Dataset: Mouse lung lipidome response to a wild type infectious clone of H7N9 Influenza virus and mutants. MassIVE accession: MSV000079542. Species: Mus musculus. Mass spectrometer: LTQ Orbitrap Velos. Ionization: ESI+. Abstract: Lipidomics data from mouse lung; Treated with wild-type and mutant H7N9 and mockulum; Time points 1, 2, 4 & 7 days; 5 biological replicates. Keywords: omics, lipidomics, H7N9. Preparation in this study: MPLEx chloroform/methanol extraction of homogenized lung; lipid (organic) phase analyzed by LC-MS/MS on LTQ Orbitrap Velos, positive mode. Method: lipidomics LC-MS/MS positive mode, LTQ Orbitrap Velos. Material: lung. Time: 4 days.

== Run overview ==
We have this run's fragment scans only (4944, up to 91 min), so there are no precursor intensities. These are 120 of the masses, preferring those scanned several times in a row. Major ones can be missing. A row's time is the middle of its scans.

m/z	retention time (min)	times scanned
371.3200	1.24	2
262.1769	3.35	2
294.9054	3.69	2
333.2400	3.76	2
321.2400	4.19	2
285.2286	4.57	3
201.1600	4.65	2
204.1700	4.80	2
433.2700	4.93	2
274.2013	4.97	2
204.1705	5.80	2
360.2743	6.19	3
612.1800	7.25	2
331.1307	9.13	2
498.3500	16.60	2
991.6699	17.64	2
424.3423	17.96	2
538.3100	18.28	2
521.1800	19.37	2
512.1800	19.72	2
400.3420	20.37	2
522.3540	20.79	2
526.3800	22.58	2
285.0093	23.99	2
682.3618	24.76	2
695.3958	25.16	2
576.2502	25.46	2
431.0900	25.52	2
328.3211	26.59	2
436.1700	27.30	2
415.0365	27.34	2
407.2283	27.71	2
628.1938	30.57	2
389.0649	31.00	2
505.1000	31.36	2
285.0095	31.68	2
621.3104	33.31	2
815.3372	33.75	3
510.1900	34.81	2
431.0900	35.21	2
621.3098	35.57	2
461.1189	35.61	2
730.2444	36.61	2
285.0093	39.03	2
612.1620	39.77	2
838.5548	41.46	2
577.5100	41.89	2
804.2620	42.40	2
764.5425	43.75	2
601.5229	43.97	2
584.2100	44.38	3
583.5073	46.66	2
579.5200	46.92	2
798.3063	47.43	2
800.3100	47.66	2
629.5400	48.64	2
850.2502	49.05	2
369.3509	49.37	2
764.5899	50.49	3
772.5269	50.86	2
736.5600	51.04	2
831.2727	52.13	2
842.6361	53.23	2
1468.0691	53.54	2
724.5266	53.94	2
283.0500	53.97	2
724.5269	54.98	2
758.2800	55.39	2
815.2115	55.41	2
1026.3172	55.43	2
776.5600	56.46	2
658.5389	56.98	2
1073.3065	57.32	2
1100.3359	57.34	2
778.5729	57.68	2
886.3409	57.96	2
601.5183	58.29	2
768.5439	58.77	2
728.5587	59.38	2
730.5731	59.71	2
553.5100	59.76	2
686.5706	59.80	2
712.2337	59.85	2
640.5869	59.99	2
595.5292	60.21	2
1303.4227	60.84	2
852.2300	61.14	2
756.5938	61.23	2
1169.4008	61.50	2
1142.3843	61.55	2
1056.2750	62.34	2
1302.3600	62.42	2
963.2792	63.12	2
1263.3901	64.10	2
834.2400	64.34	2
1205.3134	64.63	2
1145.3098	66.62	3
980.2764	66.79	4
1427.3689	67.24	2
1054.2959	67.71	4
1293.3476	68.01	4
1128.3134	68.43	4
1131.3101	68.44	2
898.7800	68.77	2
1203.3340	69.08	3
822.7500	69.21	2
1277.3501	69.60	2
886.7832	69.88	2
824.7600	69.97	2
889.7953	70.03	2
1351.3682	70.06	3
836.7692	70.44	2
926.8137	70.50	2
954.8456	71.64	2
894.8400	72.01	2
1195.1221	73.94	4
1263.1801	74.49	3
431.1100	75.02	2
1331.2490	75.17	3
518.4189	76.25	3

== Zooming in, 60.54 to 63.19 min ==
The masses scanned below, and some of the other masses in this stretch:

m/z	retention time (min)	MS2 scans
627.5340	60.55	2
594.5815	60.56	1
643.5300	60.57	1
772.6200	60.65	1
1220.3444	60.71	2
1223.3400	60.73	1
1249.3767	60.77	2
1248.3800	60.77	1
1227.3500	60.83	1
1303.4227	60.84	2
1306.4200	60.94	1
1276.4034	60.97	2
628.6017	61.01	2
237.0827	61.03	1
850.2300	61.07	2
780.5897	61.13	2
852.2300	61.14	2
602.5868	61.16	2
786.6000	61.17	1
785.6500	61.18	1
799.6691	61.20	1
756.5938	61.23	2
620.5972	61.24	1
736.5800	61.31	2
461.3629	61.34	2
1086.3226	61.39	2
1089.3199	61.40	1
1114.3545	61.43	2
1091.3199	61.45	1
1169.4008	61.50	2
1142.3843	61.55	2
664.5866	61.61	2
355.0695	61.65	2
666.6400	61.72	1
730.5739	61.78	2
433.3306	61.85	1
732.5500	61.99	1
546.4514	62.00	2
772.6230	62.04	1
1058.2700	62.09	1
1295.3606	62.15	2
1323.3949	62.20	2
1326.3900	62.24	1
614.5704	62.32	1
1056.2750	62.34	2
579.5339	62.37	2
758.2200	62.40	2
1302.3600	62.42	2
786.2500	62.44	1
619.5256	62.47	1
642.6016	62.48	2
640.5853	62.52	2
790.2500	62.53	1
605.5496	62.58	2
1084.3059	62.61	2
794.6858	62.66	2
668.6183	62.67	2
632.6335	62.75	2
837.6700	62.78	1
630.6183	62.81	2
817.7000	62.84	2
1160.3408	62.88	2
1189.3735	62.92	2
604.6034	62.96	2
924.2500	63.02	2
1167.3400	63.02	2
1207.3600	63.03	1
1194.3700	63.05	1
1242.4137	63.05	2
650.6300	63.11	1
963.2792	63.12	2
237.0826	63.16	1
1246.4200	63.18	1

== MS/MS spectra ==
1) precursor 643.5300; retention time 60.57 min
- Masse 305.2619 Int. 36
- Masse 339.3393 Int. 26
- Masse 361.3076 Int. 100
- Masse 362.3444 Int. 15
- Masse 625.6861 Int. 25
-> Ion formula probably C39H72NaO5+. A better scan would help confirm this.

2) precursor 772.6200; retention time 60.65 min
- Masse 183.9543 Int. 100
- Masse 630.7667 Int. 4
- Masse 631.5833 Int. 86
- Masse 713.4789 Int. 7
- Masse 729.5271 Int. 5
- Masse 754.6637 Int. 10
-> Ion formula probably C44H87NO7P+.

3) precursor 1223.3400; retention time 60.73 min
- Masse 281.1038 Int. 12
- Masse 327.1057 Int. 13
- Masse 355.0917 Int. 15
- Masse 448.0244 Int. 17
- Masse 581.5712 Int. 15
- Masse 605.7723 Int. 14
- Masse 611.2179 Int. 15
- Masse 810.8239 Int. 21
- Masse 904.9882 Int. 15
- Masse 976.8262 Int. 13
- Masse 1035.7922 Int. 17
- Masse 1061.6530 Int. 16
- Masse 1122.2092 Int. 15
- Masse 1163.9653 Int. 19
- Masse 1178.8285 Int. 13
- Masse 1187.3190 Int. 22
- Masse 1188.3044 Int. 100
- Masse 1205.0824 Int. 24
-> Neutral losses: H2O + NH3 to 1188.3044, 2 H2O to 1187.3190.

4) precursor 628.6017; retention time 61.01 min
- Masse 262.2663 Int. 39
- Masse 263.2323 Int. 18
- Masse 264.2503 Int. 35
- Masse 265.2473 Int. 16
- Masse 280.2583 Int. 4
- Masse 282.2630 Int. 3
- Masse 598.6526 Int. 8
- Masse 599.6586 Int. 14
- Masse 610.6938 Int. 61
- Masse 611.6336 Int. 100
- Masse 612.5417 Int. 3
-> Ion formula C42H78NO2+; adduct and structure open. A better scan would help confirm this. Some main peaks are unassigned, so the spectrum may be mixed.

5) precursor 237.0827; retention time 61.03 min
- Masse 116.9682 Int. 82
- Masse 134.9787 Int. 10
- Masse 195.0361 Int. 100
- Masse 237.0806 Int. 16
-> Reads as inorganic or metal-containing ion.

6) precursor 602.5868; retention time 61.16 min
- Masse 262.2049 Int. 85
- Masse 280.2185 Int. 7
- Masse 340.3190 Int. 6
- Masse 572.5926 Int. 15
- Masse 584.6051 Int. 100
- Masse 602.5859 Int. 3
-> Ion formula C40H76NO2+; adduct and structure open. A better scan would help confirm this. Some main peaks are unassigned, so the spectrum may be mixed.

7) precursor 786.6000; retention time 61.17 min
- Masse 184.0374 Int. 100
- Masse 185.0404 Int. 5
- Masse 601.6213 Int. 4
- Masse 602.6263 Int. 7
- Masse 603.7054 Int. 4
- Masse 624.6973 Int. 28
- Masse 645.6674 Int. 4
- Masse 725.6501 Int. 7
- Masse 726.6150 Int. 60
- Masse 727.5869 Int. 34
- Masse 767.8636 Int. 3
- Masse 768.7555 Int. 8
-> Ion formula probably C44H85NO8P+. Likely class: Glycerophospholipids.
Peak formulas, by exact mass:
- 184.0374 = C4H11NO5P+
- 602.6263 = C41H80NO+

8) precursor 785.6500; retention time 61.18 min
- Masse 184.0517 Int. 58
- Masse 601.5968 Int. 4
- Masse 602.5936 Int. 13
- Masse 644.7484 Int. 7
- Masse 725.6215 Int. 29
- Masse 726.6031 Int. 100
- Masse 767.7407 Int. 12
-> C45H90N2O6P+; most likely C45H89N2O6P as [M+H]+. No structure assigned. A better scan would help confirm this.
Peak formulas, by exact mass:
- 725.6215 = C44H86O5P+

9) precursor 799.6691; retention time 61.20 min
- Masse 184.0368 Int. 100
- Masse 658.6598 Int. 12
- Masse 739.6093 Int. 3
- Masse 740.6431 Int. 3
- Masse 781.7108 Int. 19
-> Likely the lipid PE-Cer 44:2;O2 (C46H91N2O6P, [M+H]+). A better scan would help confirm this.
Peak formulas, by exact mass:
- 184.0368 = C4H11NO5P+

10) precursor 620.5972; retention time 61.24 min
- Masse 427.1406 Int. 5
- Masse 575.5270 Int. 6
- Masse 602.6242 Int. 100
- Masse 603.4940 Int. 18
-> Reads as inorganic or metal-containing ion.

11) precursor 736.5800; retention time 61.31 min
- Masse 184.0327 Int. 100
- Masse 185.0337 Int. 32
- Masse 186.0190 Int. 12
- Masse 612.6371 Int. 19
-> Ion formula probably C40H83NO8P+. A better scan would help confirm this.

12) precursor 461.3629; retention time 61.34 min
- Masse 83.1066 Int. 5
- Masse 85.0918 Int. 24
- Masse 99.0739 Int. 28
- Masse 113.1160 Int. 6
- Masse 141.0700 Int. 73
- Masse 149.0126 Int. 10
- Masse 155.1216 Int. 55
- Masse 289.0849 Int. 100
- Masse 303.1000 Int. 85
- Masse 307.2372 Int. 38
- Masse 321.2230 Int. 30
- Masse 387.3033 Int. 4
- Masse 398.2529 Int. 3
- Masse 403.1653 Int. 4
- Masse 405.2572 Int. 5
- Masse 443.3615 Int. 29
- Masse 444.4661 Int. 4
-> Ion formula probably C29H49O4+. A better scan would help confirm this. Some main peaks are unassigned, so the spectrum may be mixed.

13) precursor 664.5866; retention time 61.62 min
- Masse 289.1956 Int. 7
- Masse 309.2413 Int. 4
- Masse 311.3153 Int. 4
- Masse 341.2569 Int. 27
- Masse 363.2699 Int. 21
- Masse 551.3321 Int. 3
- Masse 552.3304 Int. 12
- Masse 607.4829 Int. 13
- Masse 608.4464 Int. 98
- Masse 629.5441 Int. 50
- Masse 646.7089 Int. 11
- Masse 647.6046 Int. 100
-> Ion formula probably C41H78NO5+. Some main peaks are unassigned, so the spectrum may be mixed.

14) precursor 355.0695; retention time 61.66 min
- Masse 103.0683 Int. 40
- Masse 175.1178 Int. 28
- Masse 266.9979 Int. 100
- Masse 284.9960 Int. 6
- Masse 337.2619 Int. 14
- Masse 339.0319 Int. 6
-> Reads as siloxane background ion. A better scan would help confirm this.

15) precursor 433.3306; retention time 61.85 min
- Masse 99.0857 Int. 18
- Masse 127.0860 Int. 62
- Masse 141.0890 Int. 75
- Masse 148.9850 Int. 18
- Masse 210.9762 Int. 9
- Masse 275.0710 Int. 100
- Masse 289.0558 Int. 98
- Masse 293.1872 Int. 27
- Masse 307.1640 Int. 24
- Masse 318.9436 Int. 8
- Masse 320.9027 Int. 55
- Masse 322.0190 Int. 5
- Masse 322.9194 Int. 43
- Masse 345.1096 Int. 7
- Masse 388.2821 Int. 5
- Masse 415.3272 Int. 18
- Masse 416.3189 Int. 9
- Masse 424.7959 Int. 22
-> Ion formula probably C27H45O4+. This spectrum alone may not be enough to confirm it. Some main peaks are unassigned, so the spectrum may be mixed.

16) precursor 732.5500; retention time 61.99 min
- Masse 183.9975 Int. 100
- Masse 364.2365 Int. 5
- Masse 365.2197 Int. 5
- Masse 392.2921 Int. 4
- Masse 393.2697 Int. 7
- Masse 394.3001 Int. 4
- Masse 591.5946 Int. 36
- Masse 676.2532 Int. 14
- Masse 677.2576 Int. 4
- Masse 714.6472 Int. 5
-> Ion formula probably C40H79NO8P+. A better scan would help confirm this. Some main peaks are unassigned, so the spectrum may be mixed.

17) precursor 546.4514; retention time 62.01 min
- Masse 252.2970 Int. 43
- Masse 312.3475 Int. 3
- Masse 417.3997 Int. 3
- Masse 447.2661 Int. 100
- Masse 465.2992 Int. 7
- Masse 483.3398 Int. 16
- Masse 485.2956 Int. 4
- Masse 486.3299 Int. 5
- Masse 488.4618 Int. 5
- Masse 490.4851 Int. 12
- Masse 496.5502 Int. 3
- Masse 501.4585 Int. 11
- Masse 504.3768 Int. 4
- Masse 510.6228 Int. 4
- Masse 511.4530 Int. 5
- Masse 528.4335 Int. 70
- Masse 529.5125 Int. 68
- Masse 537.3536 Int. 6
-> Ion formula C34H60NO4+; adduct and structure open. A better scan would help confirm this.

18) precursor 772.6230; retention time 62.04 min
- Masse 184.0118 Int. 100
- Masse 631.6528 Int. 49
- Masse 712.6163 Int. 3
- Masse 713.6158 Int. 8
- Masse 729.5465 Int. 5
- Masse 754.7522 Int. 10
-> Ion formula probably C44H87NO7P+. A better scan would help confirm this.

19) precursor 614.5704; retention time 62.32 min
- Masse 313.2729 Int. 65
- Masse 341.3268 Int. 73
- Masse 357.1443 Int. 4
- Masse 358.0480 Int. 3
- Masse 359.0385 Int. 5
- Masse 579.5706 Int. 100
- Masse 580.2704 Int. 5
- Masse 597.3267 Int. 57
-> Ion formula probably C37H76NO5+.

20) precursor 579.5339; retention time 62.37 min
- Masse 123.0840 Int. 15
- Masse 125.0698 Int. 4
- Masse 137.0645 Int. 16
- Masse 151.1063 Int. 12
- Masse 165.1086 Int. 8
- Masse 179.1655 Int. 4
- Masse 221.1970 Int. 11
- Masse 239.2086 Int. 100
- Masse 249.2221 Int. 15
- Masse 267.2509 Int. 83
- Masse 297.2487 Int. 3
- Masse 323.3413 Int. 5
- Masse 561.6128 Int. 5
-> Ion formula C37H71O4+; adduct and structure open. A better scan would help confirm this.

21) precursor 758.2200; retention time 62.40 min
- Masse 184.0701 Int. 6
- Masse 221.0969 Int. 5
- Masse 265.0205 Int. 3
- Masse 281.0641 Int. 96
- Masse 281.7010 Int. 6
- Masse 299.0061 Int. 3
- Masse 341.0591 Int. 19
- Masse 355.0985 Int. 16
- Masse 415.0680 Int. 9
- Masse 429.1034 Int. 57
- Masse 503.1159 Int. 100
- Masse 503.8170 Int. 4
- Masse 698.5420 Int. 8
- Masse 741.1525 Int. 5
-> Reads as siloxane background ion. A better scan would help confirm this.

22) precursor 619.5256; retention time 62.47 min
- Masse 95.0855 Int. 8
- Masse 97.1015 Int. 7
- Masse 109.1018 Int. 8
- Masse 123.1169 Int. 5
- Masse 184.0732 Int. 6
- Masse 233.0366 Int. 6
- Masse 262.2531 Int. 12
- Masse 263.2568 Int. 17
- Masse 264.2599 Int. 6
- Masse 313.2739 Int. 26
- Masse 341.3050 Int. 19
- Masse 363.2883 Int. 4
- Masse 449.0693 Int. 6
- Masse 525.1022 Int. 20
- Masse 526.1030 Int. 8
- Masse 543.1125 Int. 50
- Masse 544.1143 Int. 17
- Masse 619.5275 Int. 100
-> Ion formula C37H72NaO5+; adduct and structure open.

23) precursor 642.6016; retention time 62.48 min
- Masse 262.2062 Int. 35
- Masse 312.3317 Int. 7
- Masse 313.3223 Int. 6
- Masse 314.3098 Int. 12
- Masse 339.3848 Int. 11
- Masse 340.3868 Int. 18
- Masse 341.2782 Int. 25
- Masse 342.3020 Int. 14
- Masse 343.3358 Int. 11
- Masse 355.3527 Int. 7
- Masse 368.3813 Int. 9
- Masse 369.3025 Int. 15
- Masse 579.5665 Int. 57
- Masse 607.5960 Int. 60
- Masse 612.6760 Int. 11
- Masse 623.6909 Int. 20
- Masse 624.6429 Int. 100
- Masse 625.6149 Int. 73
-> Ion formula probably C39H80NO5+. A better scan would help confirm this. Some main peaks are unassigned, so the spectrum may be mixed.

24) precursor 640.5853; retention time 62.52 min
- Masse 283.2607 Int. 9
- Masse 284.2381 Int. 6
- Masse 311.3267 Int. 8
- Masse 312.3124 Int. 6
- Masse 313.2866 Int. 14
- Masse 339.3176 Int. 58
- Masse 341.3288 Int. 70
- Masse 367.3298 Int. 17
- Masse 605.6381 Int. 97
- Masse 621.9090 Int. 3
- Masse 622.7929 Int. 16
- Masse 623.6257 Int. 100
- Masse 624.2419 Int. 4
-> Ion formula probably C39H78NO5+. Some main peaks are unassigned, so the spectrum may be mixed.

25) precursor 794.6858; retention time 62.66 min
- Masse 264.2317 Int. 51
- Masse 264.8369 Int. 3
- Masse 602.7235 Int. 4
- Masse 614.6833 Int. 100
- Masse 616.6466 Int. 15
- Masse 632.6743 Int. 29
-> Ion formula C48H92NO7+; adduct and structure open. A better scan would help confirm this.

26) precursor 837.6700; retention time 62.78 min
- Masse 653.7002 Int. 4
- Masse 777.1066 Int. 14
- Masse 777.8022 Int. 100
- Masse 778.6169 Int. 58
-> Ion formula probably C47H93N2NaO6P+. What was isolated is the M+2 isotope of that ion.

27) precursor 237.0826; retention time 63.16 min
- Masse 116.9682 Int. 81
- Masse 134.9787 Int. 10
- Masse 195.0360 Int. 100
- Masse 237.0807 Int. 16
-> Reads as inorganic or metal-containing ion.

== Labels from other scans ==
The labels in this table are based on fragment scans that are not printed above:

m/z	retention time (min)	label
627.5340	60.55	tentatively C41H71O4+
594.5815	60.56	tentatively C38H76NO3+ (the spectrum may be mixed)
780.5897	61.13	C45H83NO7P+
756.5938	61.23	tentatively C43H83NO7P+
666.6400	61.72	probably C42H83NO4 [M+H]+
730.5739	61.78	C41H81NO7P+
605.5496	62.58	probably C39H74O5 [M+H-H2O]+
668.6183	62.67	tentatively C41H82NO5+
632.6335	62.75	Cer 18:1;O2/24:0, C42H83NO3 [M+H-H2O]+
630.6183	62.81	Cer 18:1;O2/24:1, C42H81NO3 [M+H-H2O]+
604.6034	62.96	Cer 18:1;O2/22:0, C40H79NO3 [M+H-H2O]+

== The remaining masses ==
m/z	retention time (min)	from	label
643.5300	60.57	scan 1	tentatively C39H72NaO5+
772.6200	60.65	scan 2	tentatively C44H87NO7P+
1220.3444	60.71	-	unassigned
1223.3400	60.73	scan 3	unassigned
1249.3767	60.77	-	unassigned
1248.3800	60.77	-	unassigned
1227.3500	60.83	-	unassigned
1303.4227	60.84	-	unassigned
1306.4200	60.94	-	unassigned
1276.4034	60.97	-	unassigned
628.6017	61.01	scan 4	probably C42H78NO2+ (the spectrum may be mixed)
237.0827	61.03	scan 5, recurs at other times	probably an inorganic or metal-containing ion (perhaps background, or a peak's tail)
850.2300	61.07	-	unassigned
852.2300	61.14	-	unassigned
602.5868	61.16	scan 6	probably C40H76NO2+ (the spectrum may be mixed)
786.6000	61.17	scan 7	tentatively C44H85NO8P+
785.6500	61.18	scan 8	probably C45H89N2O6P [M+H]+
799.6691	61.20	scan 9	likely PE-Cer 44:2;O2, C46H91N2O6P [M+H]+
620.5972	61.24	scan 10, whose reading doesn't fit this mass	unassigned
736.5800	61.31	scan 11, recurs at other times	tentatively C40H83NO8P+ (perhaps background, or a peak's tail)
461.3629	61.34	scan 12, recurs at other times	tentatively C29H49O4+ (the spectrum may be mixed) (perhaps background, or a peak's tail)
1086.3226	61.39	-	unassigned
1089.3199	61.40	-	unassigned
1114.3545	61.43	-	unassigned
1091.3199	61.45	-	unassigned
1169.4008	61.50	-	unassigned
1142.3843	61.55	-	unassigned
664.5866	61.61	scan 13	tentatively C41H78NO5+ (the spectrum may be mixed)
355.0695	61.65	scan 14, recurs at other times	probably a siloxane background ion (perhaps background, or a peak's tail)
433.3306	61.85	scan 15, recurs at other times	tentatively C27H45O4+ (the spectrum may be mixed) (perhaps background, or a peak's tail)
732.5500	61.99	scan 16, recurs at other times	tentatively C40H79NO8P+ (the spectrum may be mixed) (perhaps background, or a peak's tail)
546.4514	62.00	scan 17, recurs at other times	probably C34H60NO4+ (perhaps background, or a peak's tail)
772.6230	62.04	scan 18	tentatively C44H87NO7P+
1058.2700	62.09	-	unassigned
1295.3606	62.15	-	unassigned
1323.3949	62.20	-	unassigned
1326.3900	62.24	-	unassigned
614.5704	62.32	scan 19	tentatively C37H76NO5+
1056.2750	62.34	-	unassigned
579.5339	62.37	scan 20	probably C37H71O4+
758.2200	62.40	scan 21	probably a siloxane background ion
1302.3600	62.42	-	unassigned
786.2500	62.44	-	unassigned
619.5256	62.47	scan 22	probably C37H72NaO5+
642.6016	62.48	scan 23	tentatively C39H80NO5+ (the spectrum may be mixed)
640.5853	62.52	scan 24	tentatively C39H78NO5+ (the spectrum may be mixed)
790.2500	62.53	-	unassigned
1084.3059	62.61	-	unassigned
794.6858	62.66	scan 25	probably C48H92NO7+
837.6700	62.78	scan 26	perhaps an isotope peak of C47H93N2NaO6P+
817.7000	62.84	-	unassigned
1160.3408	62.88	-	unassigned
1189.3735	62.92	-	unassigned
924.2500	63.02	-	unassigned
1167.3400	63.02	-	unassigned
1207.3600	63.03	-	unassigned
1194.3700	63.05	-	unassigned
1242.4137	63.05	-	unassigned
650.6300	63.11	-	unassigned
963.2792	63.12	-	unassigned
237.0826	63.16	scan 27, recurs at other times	probably an inorganic or metal-containing ion (perhaps background, or a peak's tail)
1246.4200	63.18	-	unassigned